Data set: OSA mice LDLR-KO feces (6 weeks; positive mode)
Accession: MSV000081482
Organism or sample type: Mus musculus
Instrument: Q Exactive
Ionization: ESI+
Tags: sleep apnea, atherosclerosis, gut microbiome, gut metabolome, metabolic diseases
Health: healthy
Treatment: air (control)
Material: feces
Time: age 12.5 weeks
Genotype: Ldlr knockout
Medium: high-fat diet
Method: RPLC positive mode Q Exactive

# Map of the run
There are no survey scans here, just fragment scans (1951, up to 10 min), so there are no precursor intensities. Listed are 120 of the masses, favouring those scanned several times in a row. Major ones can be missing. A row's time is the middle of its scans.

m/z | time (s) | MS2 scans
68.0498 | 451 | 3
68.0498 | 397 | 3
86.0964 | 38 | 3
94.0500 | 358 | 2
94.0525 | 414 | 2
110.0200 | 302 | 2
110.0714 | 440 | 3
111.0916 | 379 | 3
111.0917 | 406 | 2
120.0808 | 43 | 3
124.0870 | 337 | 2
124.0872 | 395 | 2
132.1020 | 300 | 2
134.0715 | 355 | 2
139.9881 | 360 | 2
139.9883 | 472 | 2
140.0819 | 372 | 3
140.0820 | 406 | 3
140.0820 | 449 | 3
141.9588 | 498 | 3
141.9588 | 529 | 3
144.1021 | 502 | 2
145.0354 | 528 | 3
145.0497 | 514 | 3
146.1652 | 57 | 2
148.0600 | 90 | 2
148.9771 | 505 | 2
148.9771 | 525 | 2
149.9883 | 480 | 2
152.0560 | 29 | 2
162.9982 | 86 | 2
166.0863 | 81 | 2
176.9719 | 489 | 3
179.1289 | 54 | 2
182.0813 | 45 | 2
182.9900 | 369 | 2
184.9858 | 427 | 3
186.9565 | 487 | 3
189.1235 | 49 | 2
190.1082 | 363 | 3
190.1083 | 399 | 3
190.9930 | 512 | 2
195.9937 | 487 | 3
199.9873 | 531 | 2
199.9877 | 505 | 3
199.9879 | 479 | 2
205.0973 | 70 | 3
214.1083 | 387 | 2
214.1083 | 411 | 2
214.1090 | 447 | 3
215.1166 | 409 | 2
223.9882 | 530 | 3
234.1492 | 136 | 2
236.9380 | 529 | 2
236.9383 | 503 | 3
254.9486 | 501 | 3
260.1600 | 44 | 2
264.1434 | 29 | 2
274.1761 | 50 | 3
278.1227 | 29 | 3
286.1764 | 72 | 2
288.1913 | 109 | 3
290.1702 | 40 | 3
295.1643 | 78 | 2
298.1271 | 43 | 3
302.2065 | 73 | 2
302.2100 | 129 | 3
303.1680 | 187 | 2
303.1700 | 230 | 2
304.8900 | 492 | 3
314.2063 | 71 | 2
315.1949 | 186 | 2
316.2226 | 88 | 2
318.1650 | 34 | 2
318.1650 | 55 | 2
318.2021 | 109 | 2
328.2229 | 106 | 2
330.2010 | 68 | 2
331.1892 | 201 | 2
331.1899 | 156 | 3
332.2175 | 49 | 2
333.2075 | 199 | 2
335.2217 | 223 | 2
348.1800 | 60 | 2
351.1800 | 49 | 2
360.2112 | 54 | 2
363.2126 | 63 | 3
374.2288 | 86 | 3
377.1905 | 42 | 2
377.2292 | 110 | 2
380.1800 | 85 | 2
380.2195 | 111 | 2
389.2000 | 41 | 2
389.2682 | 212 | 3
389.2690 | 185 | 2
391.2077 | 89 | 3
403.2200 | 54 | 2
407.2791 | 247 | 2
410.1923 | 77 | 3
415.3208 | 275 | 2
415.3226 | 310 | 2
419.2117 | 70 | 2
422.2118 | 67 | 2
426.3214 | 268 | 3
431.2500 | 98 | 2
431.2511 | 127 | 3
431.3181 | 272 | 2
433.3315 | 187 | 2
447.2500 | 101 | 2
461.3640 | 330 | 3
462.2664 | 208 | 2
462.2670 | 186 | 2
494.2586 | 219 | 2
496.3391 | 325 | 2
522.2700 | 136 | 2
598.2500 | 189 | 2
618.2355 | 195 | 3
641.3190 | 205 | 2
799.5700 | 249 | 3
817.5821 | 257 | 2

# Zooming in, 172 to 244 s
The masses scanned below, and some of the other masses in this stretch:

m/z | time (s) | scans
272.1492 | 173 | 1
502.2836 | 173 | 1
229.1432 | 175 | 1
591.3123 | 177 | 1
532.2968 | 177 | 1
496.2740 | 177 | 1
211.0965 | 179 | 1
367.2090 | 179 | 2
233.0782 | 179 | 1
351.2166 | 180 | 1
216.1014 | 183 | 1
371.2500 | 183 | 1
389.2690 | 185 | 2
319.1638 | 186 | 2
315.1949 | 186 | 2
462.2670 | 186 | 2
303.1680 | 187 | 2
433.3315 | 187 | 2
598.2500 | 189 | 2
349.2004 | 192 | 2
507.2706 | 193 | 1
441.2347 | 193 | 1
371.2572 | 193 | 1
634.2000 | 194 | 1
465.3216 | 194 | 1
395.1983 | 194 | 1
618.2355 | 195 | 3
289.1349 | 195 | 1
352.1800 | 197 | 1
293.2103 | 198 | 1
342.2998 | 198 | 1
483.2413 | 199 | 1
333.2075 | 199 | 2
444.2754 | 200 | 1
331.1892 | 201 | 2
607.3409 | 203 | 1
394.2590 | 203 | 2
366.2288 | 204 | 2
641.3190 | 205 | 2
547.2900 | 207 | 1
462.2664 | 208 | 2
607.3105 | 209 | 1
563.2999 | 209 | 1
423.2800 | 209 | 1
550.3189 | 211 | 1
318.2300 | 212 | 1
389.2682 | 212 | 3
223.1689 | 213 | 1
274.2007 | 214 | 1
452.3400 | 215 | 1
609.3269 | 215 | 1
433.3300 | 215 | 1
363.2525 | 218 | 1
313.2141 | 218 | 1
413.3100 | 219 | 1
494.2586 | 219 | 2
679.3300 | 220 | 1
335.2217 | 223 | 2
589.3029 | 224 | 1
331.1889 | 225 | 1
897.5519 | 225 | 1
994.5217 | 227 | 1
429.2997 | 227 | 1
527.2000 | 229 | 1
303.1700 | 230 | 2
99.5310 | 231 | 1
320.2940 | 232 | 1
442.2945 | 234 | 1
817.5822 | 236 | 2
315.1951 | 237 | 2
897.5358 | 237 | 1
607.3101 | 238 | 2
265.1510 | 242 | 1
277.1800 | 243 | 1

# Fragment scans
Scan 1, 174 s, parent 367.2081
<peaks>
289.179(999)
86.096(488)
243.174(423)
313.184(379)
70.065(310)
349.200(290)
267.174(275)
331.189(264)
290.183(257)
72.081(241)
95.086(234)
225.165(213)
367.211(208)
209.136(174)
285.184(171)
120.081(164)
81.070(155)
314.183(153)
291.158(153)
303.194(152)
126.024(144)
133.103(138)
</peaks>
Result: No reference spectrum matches. No formula scored well. By mass alone: 120.081 C8H10N+, 95.086 C7H11+, 86.096 C5H12N+, 72.081 C4H10N+, 70.065 C4H8N+. Often a marker: 120.081 (phenylalanine immonium), 86.096 (leucine or isoleucine immonium), 70.065 (proline immonium); isomers are possible.

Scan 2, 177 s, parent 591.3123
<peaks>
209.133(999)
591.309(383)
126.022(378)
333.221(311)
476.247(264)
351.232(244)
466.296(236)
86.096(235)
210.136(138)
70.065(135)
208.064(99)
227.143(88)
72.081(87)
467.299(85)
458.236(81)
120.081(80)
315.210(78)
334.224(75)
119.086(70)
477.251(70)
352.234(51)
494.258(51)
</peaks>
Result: Ion formula C31H47N2O7S+; adduct and structure open. Estimated probability 0.92. Class: Steroids and steroid derivatives.

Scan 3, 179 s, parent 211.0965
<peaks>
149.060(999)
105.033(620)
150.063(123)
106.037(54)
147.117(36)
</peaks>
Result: Likely 2-(2-Hydroxyethoxy)ethyl benzoate, O=C(OCCOCCO)c1ccccc1 (C11H14O4, [M+H]+). Estimated probability 0.76. Class: Benzene and substituted derivatives.
Possible structures for C11H14O4 [M+H]+ (probability):
2-(2-Hydroxyethoxy)ethyl benzoate, O=C(OCCOCCO)c1ccccc1: 76%
none of these: 24%

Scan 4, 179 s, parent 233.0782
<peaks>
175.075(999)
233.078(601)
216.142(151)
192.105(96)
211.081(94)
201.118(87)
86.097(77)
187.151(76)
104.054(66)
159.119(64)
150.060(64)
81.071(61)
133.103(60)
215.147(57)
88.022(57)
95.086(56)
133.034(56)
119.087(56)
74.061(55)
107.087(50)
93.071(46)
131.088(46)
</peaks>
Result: Comes out with scan 3, and together they fit one molecule, C11H14O4, as [M+H]+ there and [M+Na]+ here. So this ion is probably C11H14NaO4+.

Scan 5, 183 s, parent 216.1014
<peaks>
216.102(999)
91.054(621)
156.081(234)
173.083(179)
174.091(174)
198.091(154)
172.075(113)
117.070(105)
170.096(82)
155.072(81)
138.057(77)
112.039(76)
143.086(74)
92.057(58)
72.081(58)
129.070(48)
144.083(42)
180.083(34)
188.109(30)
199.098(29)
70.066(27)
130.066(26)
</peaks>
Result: Ion formula C13H14NO2+; adduct and structure open. Estimated probability 0.99.

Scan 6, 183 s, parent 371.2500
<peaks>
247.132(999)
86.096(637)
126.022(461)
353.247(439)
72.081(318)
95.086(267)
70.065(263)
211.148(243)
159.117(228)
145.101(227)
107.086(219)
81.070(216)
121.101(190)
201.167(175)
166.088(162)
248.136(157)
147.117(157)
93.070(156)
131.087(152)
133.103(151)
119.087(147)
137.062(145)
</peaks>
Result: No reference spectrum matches. No formula scored well. By mass alone: 159.117 C12H15+, 95.086 C7H11+, 86.096 C5H12N+, 72.081 C4H10N+, 70.065 C4H8N+. Often a marker: 86.096 (leucine or isoleucine immonium), 70.065 (proline immonium); isomers are possible.

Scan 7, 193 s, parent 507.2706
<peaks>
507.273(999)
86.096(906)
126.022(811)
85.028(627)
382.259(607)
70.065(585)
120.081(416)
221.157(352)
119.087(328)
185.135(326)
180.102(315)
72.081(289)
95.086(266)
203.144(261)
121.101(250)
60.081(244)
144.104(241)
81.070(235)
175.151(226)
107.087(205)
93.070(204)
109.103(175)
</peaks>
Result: Likely formula C23H42N2O8S ([M+H]+, ion C23H43N2O8S+). Estimated probability 0.74.
Possible structures for C23H42N2O8S [M+H]+ (probability):
C[N+](C)(C)CC(CC(=O)[O-])OC(=O)CCCCCCCC=CCCCC(=O)NCCS(=O)(=O)O (in silico): 11%
none of these: 89%

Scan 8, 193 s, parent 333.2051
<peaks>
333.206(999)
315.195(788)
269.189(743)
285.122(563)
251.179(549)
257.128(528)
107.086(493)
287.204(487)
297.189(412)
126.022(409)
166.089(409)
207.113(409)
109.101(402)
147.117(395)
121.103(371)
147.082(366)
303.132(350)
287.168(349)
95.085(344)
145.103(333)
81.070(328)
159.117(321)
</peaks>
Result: Ion formula C20H29O4+; adduct and structure open. This scan alone may not settle the call.

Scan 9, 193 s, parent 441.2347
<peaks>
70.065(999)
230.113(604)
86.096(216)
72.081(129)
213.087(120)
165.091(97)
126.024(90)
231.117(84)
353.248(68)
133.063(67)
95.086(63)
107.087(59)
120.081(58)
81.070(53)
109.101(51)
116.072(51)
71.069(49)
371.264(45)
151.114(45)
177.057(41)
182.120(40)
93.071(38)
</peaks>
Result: Likely formula C20H32N4O7 ([M+H]+, ion C20H33N4O7+). Estimated probability 0.79.

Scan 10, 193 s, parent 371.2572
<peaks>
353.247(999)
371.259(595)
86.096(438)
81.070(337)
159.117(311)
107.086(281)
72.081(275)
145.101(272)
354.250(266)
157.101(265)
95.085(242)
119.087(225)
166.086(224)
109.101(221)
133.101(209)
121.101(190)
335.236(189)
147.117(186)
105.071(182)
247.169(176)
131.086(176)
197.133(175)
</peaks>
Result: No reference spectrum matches. No formula scored well. Losses from the precursor: H2O to 353.247, 2 H2O to 335.236. By mass alone: 159.117 C12H15+, 107.086 C8H11+, 86.096 C5H12N+, 81.070 C6H9+, 72.081 C4H10N+. Often a marker: 86.096 (leucine or isoleucine immonium); isomers are possible.

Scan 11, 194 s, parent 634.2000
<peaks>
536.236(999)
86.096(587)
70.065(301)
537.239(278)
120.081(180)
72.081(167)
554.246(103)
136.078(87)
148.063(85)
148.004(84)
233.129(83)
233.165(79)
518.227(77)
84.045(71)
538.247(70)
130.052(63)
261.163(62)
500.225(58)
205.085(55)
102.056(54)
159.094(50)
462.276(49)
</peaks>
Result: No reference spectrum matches. No formula scored well. Losses from the precursor: SO3 to 554.246. By mass alone: 120.081 C8H10N+, 86.096 C5H12N+, 84.045 C4H6NO+, 72.081 C4H10N+, 70.065 C4H8N+. Often a marker: 120.081 (phenylalanine immonium), 86.096 (leucine or isoleucine immonium), 70.065 (proline immonium); isomers are possible.

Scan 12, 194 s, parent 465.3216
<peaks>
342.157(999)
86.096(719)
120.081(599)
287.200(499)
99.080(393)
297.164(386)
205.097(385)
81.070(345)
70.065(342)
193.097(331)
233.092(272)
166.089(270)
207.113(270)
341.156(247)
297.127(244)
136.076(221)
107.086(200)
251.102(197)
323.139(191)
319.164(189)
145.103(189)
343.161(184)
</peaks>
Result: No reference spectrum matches. No formula scored well. By mass alone: 120.081 C8H10N+, 107.086 C8H11+, 86.096 C5H12N+, 81.070 C6H9+, 70.065 C4H8N+. Often a marker: 120.081 (phenylalanine immonium), 86.096 (leucine or isoleucine immonium), 70.065 (proline immonium); isomers are possible.

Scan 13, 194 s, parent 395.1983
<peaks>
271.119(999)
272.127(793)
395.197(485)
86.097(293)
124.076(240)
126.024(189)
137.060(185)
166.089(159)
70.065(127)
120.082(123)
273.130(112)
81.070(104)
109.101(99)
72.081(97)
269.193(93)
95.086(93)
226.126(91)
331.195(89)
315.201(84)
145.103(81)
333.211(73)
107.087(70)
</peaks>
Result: Tentative composition C23H27N2O4+. Estimated probability 0.81.

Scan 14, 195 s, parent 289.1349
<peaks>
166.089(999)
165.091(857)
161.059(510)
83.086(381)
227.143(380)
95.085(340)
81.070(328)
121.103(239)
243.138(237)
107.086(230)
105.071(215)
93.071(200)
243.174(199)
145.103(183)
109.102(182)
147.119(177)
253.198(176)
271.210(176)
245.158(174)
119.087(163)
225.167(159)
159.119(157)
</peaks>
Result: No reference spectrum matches. No formula scored well. By mass alone: 107.086 C8H11+, 95.085 C7H11+, 93.071 C7H9+, 83.086 C6H11+, 81.070 C6H9+.

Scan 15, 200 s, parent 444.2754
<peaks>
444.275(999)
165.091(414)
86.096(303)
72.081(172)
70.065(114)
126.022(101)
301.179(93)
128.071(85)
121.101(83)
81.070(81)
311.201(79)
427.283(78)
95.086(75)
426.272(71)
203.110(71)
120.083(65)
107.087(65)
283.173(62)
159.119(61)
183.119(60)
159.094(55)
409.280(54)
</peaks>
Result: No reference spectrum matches. No formula scored well. By mass alone: 121.101 C9H13+, 86.096 C5H12N+, 81.070 C6H9+, 72.081 C4H10N+, 70.065 C4H8N+. Often a marker: 86.096 (leucine or isoleucine immonium), 70.065 (proline immonium); isomers are possible.

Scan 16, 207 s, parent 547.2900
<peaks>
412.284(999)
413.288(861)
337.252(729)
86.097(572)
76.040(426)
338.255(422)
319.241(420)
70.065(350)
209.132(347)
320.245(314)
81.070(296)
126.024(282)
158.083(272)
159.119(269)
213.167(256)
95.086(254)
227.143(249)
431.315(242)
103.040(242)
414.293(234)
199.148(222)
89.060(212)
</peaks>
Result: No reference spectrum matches. No formula scored well. By mass alone: 95.086 C7H11+, 86.097 C5H12N+, 81.070 C6H9+, 76.040 C2H6NO2+, 70.065 C4H8N+. Often a marker: 86.097 (leucine or isoleucine immonium), 70.065 (proline immonium); isomers are possible.

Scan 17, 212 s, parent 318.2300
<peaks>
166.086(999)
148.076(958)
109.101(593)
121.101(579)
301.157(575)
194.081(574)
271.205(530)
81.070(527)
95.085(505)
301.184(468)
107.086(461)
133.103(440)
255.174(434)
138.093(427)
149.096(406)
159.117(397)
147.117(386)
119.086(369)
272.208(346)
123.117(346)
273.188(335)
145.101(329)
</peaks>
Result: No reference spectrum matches. No formula scored well. By mass alone: 123.117 C9H15+, 109.101 C8H13+, 107.086 C8H11+, 95.085 C7H11+, 81.070 C6H9+.

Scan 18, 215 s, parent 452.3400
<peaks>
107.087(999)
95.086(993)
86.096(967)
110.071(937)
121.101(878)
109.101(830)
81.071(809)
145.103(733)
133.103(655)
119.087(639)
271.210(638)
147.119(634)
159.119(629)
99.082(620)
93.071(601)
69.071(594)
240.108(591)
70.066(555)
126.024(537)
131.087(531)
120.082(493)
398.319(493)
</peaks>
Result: Tentative composition C26H46NO5+. This scan alone may not settle the call.

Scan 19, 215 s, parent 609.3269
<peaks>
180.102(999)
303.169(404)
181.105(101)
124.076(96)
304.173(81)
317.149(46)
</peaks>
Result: Tentative composition C33H45N4O7+. Estimated probability 0.87. Class: Tetrapyrroles and derivatives.

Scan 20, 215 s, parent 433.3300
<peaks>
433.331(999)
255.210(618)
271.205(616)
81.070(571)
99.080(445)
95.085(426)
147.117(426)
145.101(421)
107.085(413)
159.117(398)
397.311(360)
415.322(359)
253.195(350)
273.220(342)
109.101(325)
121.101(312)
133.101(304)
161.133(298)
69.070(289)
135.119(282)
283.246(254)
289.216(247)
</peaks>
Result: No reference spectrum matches. No formula scored well. Losses from the precursor: H2O to 415.322, 2 H2O to 397.311. By mass alone: 147.117 C11H15+, 145.101 C11H13+, 107.085 C8H11+, 95.085 C7H11+, 81.070 C6H9+.

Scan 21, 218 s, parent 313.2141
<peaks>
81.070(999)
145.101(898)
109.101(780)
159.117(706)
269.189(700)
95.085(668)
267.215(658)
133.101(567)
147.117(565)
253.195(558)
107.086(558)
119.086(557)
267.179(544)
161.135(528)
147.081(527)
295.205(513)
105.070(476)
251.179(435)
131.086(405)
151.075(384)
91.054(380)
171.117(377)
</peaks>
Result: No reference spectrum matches. No formula scored well. Losses from the precursor: H2O to 295.205, C2H4O2 to 253.195. By mass alone: 159.117 C12H15+, 145.101 C11H13+, 109.101 C8H13+, 95.085 C7H11+, 81.070 C6H9+.

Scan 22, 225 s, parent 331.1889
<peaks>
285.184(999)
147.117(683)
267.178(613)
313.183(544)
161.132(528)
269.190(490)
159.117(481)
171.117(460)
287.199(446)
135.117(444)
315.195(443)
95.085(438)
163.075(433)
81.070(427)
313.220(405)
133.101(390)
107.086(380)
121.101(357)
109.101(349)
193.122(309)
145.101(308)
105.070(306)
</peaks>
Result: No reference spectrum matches. No formula scored well. Losses from the precursor: CO2 to 287.199, CH2O2 to 285.184. By mass alone: 171.117 C13H15+, 161.132 C12H17+, 159.117 C12H15+, 147.117 C11H15+, 135.117 C10H15+.

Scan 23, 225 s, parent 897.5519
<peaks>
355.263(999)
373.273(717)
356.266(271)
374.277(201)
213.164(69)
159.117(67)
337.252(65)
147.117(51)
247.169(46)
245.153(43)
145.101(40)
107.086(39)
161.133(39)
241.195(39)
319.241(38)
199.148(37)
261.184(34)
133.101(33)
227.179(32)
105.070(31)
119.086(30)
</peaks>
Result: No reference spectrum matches. No formula scored well. By mass alone: 159.117 C12H15+, 147.117 C11H15+.

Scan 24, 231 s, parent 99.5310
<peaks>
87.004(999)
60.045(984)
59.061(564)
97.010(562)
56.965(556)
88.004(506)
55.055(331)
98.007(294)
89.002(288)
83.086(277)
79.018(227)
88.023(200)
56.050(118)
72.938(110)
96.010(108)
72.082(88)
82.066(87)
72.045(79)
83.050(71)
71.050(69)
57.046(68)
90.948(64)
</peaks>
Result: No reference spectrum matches. No formula scored well.

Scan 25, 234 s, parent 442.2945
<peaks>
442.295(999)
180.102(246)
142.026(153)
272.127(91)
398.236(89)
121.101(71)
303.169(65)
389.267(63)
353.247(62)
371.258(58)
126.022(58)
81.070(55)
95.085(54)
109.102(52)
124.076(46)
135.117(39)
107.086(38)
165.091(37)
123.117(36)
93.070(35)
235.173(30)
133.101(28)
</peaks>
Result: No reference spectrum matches. Candidate ion formulas, none certain: C27H40NO4+, score 0.38. By mass alone: 135.117 C10H15+, 121.101 C9H13+, 107.086 C8H11+, 95.085 C7H11+, 81.070 C6H9+.

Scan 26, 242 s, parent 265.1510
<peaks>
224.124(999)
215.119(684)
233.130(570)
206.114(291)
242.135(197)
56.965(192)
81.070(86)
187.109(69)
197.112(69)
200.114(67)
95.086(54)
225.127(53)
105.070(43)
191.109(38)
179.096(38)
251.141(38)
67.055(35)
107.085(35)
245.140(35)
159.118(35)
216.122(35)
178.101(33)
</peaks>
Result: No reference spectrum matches. No formula scored well. By mass alone: 95.086 C7H11+, 81.070 C6H9+.

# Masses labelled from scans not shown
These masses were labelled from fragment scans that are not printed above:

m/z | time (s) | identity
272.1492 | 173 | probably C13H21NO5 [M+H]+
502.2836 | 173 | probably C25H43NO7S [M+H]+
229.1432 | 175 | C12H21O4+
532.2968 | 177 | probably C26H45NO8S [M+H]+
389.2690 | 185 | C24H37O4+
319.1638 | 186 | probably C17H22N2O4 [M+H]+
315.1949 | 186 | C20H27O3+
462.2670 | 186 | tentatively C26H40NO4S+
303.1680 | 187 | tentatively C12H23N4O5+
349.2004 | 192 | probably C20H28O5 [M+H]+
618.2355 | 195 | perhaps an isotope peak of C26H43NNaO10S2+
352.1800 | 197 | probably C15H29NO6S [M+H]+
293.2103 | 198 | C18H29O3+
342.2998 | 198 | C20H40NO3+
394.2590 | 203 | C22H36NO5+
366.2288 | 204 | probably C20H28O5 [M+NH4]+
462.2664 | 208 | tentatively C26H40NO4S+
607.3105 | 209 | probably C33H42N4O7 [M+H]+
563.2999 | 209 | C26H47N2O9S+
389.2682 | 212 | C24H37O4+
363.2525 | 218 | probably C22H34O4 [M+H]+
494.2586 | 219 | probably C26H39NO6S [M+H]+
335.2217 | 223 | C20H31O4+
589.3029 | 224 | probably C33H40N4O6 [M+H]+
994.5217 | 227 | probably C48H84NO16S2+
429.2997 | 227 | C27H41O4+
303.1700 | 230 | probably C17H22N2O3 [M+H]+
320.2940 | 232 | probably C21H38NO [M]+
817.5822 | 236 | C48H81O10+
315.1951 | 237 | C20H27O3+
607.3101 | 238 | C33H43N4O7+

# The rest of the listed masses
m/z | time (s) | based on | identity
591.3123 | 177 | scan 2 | C31H47N2O7S+
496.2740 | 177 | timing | probably [M+H-2H2O]+ of the molecule that gives 532.2968 (C26H45NO8S)
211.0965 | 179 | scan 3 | likely 2-(2-Hydroxyethoxy)ethyl benzoate, C11H14O4 [M+H]+, usually a lab contaminant
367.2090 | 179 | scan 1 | unknown
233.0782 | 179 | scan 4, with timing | probably [M+Na]+ of the molecule that gives 211.0965 (likely 2-(2-Hydroxyethoxy)ethyl benzoate), usually a lab contaminant
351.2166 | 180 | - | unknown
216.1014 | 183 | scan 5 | C13H14NO2+
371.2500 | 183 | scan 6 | unknown
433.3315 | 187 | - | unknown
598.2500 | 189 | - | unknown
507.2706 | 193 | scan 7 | probably C23H42N2O8S [M+H]+
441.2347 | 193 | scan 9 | probably C20H32N4O7 [M+H]+
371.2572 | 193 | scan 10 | unknown
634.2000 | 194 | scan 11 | unknown
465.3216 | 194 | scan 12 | unknown
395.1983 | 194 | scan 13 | tentatively C23H27N2O4+
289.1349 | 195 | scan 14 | unknown
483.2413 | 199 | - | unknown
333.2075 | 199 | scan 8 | probably C20H29O4+
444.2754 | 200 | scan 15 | unknown
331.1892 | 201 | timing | probably [M+H-H2O]+ of the molecule that gives 366.2288 (C20H28O5)
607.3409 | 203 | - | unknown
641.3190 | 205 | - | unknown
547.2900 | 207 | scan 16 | unknown
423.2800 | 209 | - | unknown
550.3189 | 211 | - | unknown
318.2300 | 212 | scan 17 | unknown
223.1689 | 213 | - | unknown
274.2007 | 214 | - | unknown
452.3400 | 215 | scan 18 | tentatively C26H46NO5+
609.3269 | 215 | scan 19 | tentatively C33H45N4O7+
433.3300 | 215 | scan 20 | unknown
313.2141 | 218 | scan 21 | unknown
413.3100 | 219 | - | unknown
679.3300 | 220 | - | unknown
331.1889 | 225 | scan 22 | unknown
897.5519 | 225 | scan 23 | unknown
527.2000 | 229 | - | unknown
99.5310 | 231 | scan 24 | unknown
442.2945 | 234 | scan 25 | unknown
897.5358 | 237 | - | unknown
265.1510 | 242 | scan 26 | unknown
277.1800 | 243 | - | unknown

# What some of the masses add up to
- At 177 s, 2 masses probably come from one molecule, C26H45NO8S: 532.2968 [M+H]+ and 496.2740 [M+H-2H2O]+.
- At 179 s, 2 masses probably come from one molecule, likely 2-(2-Hydroxyethoxy)ethyl benzoate (C11H14O4), usually a lab contaminant: 211.0965 [M+H]+ and 233.0782 [M+Na]+.
- At 204 s, 2 masses probably come from one molecule, C20H28O5: 366.2288 [M+NH4]+ and 331.1892 [M+H-H2O]+.